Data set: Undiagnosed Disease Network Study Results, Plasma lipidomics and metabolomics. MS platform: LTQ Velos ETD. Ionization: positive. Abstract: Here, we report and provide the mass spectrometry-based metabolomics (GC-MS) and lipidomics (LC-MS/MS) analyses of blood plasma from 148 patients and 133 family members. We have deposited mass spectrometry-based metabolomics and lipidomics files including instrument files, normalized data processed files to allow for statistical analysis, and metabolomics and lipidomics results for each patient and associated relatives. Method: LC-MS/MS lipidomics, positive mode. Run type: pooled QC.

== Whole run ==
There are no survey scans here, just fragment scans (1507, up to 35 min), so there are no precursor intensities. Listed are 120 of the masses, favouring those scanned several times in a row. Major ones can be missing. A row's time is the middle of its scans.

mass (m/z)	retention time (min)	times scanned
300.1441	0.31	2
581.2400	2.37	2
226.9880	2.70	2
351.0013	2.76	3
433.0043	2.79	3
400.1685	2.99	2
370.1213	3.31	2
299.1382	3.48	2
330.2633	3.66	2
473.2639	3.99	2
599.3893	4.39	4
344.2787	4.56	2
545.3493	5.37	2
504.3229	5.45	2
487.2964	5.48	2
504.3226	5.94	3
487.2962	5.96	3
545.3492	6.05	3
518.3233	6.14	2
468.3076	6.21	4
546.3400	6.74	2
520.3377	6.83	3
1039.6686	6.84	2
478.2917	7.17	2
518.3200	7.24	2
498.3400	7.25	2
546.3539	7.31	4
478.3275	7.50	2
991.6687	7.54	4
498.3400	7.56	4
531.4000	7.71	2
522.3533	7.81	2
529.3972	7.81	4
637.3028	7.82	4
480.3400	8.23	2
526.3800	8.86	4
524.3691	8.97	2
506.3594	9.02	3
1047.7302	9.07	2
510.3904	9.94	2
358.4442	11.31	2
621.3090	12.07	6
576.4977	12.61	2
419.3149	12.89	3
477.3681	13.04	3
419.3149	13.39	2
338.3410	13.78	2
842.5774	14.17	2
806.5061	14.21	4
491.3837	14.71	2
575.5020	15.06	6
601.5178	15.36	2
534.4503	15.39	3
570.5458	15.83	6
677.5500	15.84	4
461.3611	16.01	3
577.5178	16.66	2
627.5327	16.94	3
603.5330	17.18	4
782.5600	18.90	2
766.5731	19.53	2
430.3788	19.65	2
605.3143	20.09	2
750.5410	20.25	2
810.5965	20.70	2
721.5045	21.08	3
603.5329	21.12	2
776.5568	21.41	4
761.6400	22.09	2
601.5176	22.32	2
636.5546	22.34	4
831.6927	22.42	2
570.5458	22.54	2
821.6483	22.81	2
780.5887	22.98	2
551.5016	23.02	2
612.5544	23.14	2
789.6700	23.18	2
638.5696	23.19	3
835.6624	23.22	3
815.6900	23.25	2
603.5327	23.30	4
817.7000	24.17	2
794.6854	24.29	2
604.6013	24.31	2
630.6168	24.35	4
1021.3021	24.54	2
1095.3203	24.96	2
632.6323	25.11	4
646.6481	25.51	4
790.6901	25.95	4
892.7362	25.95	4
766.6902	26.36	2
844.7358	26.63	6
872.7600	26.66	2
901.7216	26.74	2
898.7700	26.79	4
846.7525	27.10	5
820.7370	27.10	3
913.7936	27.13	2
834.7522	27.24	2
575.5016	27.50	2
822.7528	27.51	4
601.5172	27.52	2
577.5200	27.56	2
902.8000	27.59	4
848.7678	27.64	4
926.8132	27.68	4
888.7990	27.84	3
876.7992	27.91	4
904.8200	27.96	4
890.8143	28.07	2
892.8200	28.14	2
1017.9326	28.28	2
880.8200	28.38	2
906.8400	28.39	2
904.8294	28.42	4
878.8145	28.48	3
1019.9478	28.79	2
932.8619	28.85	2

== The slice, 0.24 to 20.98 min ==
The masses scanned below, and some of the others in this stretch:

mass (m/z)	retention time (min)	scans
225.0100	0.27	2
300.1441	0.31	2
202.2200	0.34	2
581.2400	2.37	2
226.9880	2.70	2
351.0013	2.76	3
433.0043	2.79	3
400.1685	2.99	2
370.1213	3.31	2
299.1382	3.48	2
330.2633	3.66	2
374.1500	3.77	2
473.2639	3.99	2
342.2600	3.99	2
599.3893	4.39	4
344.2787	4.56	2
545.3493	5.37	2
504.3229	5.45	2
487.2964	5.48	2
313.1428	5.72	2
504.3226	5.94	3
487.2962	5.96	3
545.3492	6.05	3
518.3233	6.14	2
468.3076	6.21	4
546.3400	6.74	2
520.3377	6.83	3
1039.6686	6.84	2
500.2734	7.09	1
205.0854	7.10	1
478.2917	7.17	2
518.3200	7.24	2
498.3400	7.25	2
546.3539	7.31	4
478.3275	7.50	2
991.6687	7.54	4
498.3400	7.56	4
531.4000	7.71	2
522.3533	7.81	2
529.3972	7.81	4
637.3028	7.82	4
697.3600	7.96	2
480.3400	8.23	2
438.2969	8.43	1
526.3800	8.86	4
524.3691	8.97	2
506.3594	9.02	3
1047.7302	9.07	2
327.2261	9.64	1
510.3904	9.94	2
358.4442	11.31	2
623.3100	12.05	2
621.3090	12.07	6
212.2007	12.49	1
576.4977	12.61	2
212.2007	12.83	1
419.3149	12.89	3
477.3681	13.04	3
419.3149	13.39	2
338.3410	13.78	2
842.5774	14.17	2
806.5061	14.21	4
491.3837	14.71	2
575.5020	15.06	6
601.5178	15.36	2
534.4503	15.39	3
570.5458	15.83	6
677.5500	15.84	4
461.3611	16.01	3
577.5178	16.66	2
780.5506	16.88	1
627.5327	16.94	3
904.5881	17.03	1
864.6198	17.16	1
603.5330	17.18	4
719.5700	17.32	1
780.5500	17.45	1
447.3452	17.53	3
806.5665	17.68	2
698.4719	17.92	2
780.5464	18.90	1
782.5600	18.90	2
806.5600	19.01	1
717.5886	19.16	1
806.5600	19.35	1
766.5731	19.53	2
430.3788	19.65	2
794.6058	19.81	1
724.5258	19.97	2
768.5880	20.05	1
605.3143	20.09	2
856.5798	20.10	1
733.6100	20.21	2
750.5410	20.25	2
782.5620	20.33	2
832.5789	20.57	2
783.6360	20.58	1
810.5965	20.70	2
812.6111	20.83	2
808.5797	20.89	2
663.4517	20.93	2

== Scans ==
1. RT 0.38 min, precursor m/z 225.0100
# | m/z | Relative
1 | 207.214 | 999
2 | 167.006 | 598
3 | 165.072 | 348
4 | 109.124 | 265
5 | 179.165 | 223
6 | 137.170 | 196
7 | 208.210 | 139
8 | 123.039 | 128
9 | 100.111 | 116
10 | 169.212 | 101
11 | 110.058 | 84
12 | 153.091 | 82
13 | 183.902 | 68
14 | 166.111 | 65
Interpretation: No annotation.

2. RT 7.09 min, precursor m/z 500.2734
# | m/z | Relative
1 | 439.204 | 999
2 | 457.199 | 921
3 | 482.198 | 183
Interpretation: Composition C23H44NNaO7P+; not identified further. This scan alone may not settle the call. Much of the strong signal is not assigned to this ion.

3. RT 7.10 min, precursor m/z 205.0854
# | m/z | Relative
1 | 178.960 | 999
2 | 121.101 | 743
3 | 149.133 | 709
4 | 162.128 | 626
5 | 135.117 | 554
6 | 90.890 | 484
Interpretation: Ion formula probably C12H13O3+. This scan alone may not settle the call.

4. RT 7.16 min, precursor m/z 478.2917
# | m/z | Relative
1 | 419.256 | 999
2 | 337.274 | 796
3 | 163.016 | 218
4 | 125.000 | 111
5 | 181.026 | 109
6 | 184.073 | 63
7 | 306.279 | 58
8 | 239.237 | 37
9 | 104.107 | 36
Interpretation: Composition C23H45NO7P+; not identified further. Likely class: Glycerophospholipids.
Peak formulas, by exact mass: m/z 125.000 C2H6O4P+; m/z 163.016 C5H8O4P+; m/z 181.026 C5H10O5P+; m/z 184.073 C5H15NO4P+; m/z 306.279 C20H36NO+; m/z 337.274 C21H37O3+; m/z 419.256 C21H40O6P+ (C2H5NO lost)

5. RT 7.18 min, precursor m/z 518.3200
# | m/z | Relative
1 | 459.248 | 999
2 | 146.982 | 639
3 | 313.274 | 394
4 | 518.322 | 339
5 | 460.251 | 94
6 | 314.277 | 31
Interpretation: Tentatively the lipid LPC 16:0 (C24H50NO7P, [M+Na]+).
Peak formulas, by exact mass: m/z 146.982 C2H5NaO4P+; m/z 313.274 C19H37O3+; m/z 459.248 C21H41NaO7P+ (C3H9N lost); m/z 518.322 C24H50NNaO7P+ (precursor)

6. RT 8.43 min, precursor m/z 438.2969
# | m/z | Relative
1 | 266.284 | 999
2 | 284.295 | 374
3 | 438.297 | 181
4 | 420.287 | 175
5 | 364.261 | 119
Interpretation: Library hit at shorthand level: LPE O-16:1 | C21H44NO6P | [M+H]+. Belongs to ether lysophosphatidylethanolamine.
Peak formulas, by exact mass: m/z 266.284 C18H36N+; m/z 284.295 C18H38NO+; m/z 364.261 C18H39NO4P+ (C3H6O2 lost); m/z 420.287 C21H43NO5P+ (H2O lost); m/z 438.297 C21H45NO6P+ (precursor)

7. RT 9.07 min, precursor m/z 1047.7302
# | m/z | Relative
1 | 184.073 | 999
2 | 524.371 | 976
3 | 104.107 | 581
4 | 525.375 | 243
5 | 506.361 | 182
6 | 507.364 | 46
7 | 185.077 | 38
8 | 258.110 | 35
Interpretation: Composition C52H109N2O14P2+; not identified further. Likely class: Glycerophospholipids.
Peak formulas, by exact mass: m/z 104.107 C5H14NO+; m/z 184.073 C5H15NO4P+

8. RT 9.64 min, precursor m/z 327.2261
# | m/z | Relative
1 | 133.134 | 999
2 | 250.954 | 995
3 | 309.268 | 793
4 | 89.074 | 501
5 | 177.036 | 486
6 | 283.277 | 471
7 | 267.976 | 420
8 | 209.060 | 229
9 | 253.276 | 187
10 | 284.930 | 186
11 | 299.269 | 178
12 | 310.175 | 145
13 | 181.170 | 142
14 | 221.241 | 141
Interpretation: Small ions: 133.134 C6H17N2O+.

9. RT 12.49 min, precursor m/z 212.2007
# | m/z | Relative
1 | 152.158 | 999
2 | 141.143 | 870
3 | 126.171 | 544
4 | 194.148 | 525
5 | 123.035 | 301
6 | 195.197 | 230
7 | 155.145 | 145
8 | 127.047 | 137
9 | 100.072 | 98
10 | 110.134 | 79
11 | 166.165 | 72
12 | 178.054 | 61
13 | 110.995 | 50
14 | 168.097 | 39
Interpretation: Ion formula probably C13H26NO+. This scan alone may not settle the call. Much of the strong signal is not assigned to this ion.

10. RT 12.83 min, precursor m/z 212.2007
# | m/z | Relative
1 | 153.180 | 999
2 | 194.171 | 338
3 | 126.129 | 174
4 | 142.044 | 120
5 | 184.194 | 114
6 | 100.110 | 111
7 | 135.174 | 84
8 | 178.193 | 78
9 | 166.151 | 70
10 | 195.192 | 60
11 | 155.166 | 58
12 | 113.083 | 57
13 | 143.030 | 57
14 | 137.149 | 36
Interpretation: Ion formula probably C13H26NO+. This scan alone may not settle the call. Much of the strong signal is not assigned to this ion.

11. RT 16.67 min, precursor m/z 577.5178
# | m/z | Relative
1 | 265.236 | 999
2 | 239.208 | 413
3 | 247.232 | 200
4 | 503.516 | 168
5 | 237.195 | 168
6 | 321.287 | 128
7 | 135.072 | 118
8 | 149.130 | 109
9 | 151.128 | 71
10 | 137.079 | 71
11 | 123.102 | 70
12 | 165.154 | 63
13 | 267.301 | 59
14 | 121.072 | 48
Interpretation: Ion formula probably C37H69O4+. Much of the strong signal is not assigned to this ion.

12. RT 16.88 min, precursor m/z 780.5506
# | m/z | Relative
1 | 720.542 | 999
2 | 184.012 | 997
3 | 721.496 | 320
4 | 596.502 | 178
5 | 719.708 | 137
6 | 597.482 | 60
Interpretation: Ion formula probably C44H79NO8P+.

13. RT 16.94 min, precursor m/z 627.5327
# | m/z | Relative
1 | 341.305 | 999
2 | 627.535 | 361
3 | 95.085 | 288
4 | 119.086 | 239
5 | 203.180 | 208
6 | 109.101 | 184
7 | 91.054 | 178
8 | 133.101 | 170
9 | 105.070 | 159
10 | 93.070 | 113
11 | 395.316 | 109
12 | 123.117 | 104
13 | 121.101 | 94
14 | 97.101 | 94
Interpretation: Ion formula probably C41H71O4+.
Peak formulas, by exact mass: m/z 91.054 C7H7+; m/z 93.070 C7H9+; m/z 95.085 C7H11+; m/z 97.101 C7H13+; m/z 105.070 C8H9+; m/z 109.101 C8H13+; m/z 119.086 C9H11+; m/z 121.101 C9H13+; m/z 123.117 C9H15+; m/z 133.101 C10H13+; m/z 203.180 C15H23+; m/z 341.305 C21H41O3+; m/z 395.316 C24H43O4+; m/z 627.535 C41H71O4+ (precursor)

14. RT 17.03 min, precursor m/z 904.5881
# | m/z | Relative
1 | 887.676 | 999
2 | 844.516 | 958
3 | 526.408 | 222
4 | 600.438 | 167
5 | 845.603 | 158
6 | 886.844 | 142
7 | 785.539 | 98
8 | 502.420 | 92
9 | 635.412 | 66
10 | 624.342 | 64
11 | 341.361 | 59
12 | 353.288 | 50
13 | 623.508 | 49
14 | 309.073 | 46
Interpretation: Ion formula probably C47H87NO13P+. This scan alone may not settle the call.

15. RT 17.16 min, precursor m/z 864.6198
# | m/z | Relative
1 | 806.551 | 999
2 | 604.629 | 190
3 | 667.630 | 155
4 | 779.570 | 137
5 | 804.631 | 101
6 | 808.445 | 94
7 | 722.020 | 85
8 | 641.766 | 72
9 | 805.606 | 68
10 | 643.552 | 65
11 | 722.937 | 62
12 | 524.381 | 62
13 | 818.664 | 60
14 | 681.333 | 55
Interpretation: Ion formula probably C46H90NO11S+. This scan alone may not settle the call.

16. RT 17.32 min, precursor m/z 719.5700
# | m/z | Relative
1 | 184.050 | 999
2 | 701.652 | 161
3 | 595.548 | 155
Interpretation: Tentatively the lipid SM 34:1;O3 (C39H79N2O7P, [M+H]+). This scan alone may not settle the call.

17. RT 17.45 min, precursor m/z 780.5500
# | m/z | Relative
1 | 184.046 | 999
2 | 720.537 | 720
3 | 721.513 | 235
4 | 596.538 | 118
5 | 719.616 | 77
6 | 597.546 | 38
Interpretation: Ion formula probably C44H79NO8P+.

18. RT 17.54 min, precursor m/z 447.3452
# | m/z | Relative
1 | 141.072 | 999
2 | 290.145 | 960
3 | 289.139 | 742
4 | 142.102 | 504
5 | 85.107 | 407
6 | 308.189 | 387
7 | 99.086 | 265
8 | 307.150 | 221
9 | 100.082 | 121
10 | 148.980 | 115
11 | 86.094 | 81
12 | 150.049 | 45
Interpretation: Ion formula probably C28H47O4+. This scan alone may not settle the call. Much of the strong signal is not assigned to this ion.

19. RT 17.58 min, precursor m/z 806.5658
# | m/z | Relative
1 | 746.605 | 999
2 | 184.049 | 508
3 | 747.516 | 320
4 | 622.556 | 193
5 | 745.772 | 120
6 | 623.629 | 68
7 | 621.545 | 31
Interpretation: Ion formula probably C46H81NO8P+. Much of the strong signal is not assigned to this ion.

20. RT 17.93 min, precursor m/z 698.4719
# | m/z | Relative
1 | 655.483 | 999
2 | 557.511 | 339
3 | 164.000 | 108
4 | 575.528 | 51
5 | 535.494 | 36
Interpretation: Composition C36H70NNaO8P+; not identified further. This scan alone may not settle the call. Much of the strong signal is not assigned to this ion.

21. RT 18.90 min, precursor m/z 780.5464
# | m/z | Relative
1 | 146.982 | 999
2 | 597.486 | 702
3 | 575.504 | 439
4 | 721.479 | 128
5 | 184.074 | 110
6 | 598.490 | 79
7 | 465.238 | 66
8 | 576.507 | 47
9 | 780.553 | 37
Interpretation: C42H80NNaO8P+; most likely C42H80NO8P as [M+Na]+. No structure assigned. Likely class: Glycerophospholipids.
Peak formulas, by exact mass: m/z 146.982 C2H5NaO4P+; m/z 465.238 C23H39NaO6P+; m/z 721.479 C39H71NaO8P+ (C3H9N lost); m/z 780.553 C42H80NNaO8P+ (precursor)

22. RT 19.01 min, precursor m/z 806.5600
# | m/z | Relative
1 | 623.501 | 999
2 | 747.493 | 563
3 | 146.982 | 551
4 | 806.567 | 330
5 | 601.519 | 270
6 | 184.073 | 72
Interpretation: Ion formula probably C44H82NNaO8P+. Likely class: Glycerophospholipids. This scan alone may not settle the call.
Peak formulas, by exact mass: m/z 146.982 C2H5NaO4P+; m/z 747.493 C41H73NaO8P+ (C3H9N lost); m/z 806.567 C44H82NNaO8P+ (precursor)

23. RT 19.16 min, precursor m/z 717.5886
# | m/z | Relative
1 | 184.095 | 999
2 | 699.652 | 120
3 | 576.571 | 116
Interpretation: Ion formula probably C40H82N2O6P+. This scan alone may not settle the call.

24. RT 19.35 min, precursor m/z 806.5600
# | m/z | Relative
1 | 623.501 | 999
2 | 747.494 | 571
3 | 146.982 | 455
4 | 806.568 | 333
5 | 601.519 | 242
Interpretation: Ion formula probably C44H82NNaO8P+. Likely class: Glycerophospholipids. This scan alone may not settle the call.
Peak formulas, by exact mass: m/z 146.982 C2H5NaO4P+; m/z 747.494 C41H73NaO8P+ (C3H9N lost); m/z 806.568 C44H82NNaO8P+ (precursor)

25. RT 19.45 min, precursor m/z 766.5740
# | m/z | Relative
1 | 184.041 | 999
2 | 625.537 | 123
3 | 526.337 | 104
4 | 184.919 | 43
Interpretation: Ion formula probably C44H81NO7P+.

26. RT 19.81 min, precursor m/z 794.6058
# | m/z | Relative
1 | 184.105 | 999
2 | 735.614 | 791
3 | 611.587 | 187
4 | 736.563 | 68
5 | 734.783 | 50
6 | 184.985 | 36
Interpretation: Ion formula probably C46H85NO7P+. This scan alone may not settle the call. Much of the strong signal is not assigned to this ion.

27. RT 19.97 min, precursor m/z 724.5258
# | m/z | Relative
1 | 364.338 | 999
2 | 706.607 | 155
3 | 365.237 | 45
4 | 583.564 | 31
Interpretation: Ion formula probably C41H75NO7P+. This scan alone may not settle the call. Much of the strong signal is not assigned to this ion.

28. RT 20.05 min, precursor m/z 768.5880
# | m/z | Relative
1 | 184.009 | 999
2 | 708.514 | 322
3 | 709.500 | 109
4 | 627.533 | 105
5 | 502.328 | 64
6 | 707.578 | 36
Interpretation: Ion formula probably C44H83NO7P+. This scan alone may not settle the call. Much of the strong signal is not assigned to this ion.

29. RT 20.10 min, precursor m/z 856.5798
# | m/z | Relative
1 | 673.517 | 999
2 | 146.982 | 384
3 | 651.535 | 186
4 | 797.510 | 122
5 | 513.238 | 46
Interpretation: Tentatively the lipid PC 40:6 (C48H84NO8P, [M+Na]+).
Peak formulas, by exact mass: m/z 146.982 C2H5NaO4P+; m/z 513.238 C27H39NaO6P+; m/z 797.510 C45H75NaO8P+ (C3H9N lost)

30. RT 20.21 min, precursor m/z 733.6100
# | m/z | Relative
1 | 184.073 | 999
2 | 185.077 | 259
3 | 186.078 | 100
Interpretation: Ion formula probably C41H84N2O6P+. What was isolated is the M+2 isotope of that ion.

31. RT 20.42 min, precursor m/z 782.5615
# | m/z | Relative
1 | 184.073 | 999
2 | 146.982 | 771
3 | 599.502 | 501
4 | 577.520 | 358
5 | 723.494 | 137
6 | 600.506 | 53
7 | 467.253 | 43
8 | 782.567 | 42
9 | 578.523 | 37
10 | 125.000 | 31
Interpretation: Composition C42H82NNaO8P+; not identified further. Likely class: Glycerophospholipids.
Peak formulas, by exact mass: m/z 146.982 C2H5NaO4P+; m/z 467.253 C23H41NaO6P+; m/z 577.520 C37H69O4+; m/z 723.494 C39H73NaO8P+ (C3H9N lost); m/z 782.567 C42H82NNaO8P+ (precursor)

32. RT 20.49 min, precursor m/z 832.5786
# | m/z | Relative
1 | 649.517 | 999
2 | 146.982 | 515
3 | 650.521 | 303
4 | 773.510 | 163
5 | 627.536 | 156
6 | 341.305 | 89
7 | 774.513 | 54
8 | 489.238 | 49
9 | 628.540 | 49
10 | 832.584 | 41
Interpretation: Composition C46H84NNaO8P+; not identified further. Likely class: Glycerophospholipids.
Peak formulas, by exact mass: m/z 146.982 C2H5NaO4P+; m/z 341.305 C21H41O3+; m/z 489.238 C25H39NaO6P+; m/z 627.536 C41H71O4+; m/z 773.510 C43H75NaO8P+ (C3H9N lost); m/z 832.584 C46H84NNaO8P+ (precursor)

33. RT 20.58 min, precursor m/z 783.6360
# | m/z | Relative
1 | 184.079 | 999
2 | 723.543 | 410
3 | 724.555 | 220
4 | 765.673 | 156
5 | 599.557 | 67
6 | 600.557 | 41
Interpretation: Ion formula probably C45H88N2O6P+. This scan alone may not settle the call. Much of the strong signal is not assigned to this ion.

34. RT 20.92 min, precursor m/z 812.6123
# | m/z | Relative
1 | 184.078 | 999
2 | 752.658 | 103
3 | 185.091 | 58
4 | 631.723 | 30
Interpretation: Ion formula probably C46H87NO8P+. This scan alone may not settle the call. Much of the strong signal is not assigned to this ion.

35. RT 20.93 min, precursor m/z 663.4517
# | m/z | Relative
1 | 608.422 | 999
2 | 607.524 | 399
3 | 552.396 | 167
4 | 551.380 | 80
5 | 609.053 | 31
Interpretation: Composition C42H64O4P+; not identified further. This scan alone may not settle the call.

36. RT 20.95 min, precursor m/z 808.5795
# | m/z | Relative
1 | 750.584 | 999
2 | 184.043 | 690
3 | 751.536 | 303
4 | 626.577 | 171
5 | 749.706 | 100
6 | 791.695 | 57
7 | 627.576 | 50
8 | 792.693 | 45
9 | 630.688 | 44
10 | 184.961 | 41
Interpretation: Ion formula probably C44H84NNaO8P+. This scan alone may not settle the call.

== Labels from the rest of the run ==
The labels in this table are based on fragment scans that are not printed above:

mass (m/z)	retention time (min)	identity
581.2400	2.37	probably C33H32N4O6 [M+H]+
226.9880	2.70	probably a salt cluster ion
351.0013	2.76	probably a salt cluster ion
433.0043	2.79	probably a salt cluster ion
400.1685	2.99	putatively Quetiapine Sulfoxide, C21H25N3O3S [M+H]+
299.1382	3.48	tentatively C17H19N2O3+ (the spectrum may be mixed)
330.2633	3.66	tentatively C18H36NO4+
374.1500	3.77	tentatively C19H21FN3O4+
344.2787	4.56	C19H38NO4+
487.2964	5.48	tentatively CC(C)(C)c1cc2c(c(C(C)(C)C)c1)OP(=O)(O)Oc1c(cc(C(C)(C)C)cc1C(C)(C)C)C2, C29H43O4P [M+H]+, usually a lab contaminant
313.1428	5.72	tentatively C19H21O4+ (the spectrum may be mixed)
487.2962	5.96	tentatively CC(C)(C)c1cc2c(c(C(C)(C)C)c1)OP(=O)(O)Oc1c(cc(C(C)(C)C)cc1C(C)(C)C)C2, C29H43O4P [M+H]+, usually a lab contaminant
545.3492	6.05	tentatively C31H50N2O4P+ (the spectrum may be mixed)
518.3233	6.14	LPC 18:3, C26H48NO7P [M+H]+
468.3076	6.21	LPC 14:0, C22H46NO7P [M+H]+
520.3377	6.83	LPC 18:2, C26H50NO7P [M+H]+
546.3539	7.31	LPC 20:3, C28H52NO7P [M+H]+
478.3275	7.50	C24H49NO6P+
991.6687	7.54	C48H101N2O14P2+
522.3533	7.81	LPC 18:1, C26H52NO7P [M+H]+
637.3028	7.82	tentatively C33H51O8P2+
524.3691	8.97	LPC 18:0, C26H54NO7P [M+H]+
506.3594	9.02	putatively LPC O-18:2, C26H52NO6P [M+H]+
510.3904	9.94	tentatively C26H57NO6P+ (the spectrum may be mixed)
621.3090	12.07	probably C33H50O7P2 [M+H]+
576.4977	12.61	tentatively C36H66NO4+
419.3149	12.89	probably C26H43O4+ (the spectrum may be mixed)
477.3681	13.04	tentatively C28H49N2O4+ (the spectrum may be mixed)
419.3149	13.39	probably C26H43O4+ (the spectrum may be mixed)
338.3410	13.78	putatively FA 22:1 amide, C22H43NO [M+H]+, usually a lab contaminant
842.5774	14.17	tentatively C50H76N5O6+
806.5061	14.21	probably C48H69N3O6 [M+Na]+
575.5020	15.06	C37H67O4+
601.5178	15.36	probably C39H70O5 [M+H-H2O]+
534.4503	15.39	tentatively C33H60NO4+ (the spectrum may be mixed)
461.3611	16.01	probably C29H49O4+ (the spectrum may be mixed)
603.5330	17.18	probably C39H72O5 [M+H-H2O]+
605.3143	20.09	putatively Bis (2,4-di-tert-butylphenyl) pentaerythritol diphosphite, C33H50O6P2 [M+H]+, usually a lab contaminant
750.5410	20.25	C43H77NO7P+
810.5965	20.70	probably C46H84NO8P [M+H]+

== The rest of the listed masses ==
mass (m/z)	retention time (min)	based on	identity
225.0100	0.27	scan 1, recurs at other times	unknown (perhaps background, or a peak's tail)
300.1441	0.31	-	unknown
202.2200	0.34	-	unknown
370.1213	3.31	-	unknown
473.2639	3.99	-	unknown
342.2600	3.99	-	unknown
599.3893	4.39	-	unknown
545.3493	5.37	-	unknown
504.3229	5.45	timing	probably [M+NH4]+ of the molecule that gives 487.2964 (C29H43O4P), usually a lab contaminant
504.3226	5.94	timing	probably [M+NH4]+ of the molecule that gives 487.2962 (C29H43O4P), usually a lab contaminant
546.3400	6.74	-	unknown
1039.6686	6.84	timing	probably [2M+H]+ of the molecule that gives 520.3377 (LPC 18:2)
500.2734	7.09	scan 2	probably C23H44NNaO7P+ (the spectrum may be mixed)
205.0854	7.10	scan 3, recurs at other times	tentatively C12H13O3+ (perhaps background, or a peak's tail)
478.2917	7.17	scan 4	C23H45NO7P+
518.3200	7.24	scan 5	tentatively LPC 16:0, C24H50NO7P [M+Na]+
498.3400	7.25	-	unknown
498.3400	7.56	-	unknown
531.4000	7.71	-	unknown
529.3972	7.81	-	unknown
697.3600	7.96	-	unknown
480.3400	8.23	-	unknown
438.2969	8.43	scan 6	putatively LPE O-16:1, C21H44NO6P [M+H]+
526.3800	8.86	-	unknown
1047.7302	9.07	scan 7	C52H109N2O14P2+
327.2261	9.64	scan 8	unknown
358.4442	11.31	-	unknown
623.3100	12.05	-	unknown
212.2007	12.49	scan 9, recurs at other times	tentatively C13H26NO+ (the spectrum may be mixed) (perhaps background, or a peak's tail)
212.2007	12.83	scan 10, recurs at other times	tentatively C13H26NO+ (the spectrum may be mixed) (perhaps background, or a peak's tail)
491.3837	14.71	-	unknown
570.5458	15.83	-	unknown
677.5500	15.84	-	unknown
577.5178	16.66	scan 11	tentatively C37H69O4+ (the spectrum may be mixed)
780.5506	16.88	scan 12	tentatively C44H79NO8P+
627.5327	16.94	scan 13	tentatively C41H71O4+
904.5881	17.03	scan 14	tentatively C47H87NO13P+
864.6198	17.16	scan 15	tentatively C46H90NO11S+
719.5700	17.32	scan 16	tentatively SM 34:1;O3, C39H79N2O7P [M+H]+
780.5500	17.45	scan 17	tentatively C44H79NO8P+
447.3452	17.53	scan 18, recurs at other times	tentatively C28H47O4+ (the spectrum may be mixed) (perhaps background, or a peak's tail)
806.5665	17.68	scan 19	tentatively C46H81NO8P+ (the spectrum may be mixed)
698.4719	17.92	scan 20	probably C36H70NNaO8P+ (the spectrum may be mixed)
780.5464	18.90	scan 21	probably C42H80NO8P [M+Na]+
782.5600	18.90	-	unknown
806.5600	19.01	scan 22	tentatively C44H82NNaO8P+
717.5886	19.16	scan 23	tentatively C40H82N2O6P+
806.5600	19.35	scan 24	tentatively C44H82NNaO8P+
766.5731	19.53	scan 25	tentatively C44H81NO7P+
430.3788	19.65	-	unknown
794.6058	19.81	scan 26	tentatively C46H85NO7P+ (the spectrum may be mixed)
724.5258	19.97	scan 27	tentatively C41H75NO7P+ (the spectrum may be mixed)
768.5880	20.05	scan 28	tentatively C44H83NO7P+ (the spectrum may be mixed)
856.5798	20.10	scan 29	tentatively PC 40:6, C48H84NO8P [M+Na]+
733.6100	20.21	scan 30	perhaps an isotope peak of C41H84N2O6P+
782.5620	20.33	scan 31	C42H82NNaO8P+
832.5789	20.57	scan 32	C46H84NNaO8P+
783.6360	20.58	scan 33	tentatively C45H88N2O6P+ (the spectrum may be mixed)
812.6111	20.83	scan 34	tentatively C46H87NO8P+ (the spectrum may be mixed)
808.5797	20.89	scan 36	tentatively C44H84NNaO8P+
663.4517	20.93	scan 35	probably C42H64O4P+

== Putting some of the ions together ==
- At 5.48 min, 2 masses probably come from one molecule, tentatively CC(C)(C)c1cc2c(c(C(C)(C)C)c1)OP(=O)(O)Oc1c(cc(C(C)(C)C)cc1C(C)(C)C)C2 (C29H43O4P), usually a lab contaminant: 487.2964 [M+H]+ and 504.3229 [M+NH4]+.
- At 5.96 min, 2 masses probably come from one molecule, tentatively CC(C)(C)c1cc2c(c(C(C)(C)C)c1)OP(=O)(O)Oc1c(cc(C(C)(C)C)cc1C(C)(C)C)C2 (C29H43O4P), usually a lab contaminant: 487.2962 [M+H]+ and 504.3226 [M+NH4]+.
- At 6.83 min, 2 masses probably come from one molecule, LPC 18:2 (C26H50NO7P): 520.3377 [M+H]+ and 1039.6686 [2M+H]+.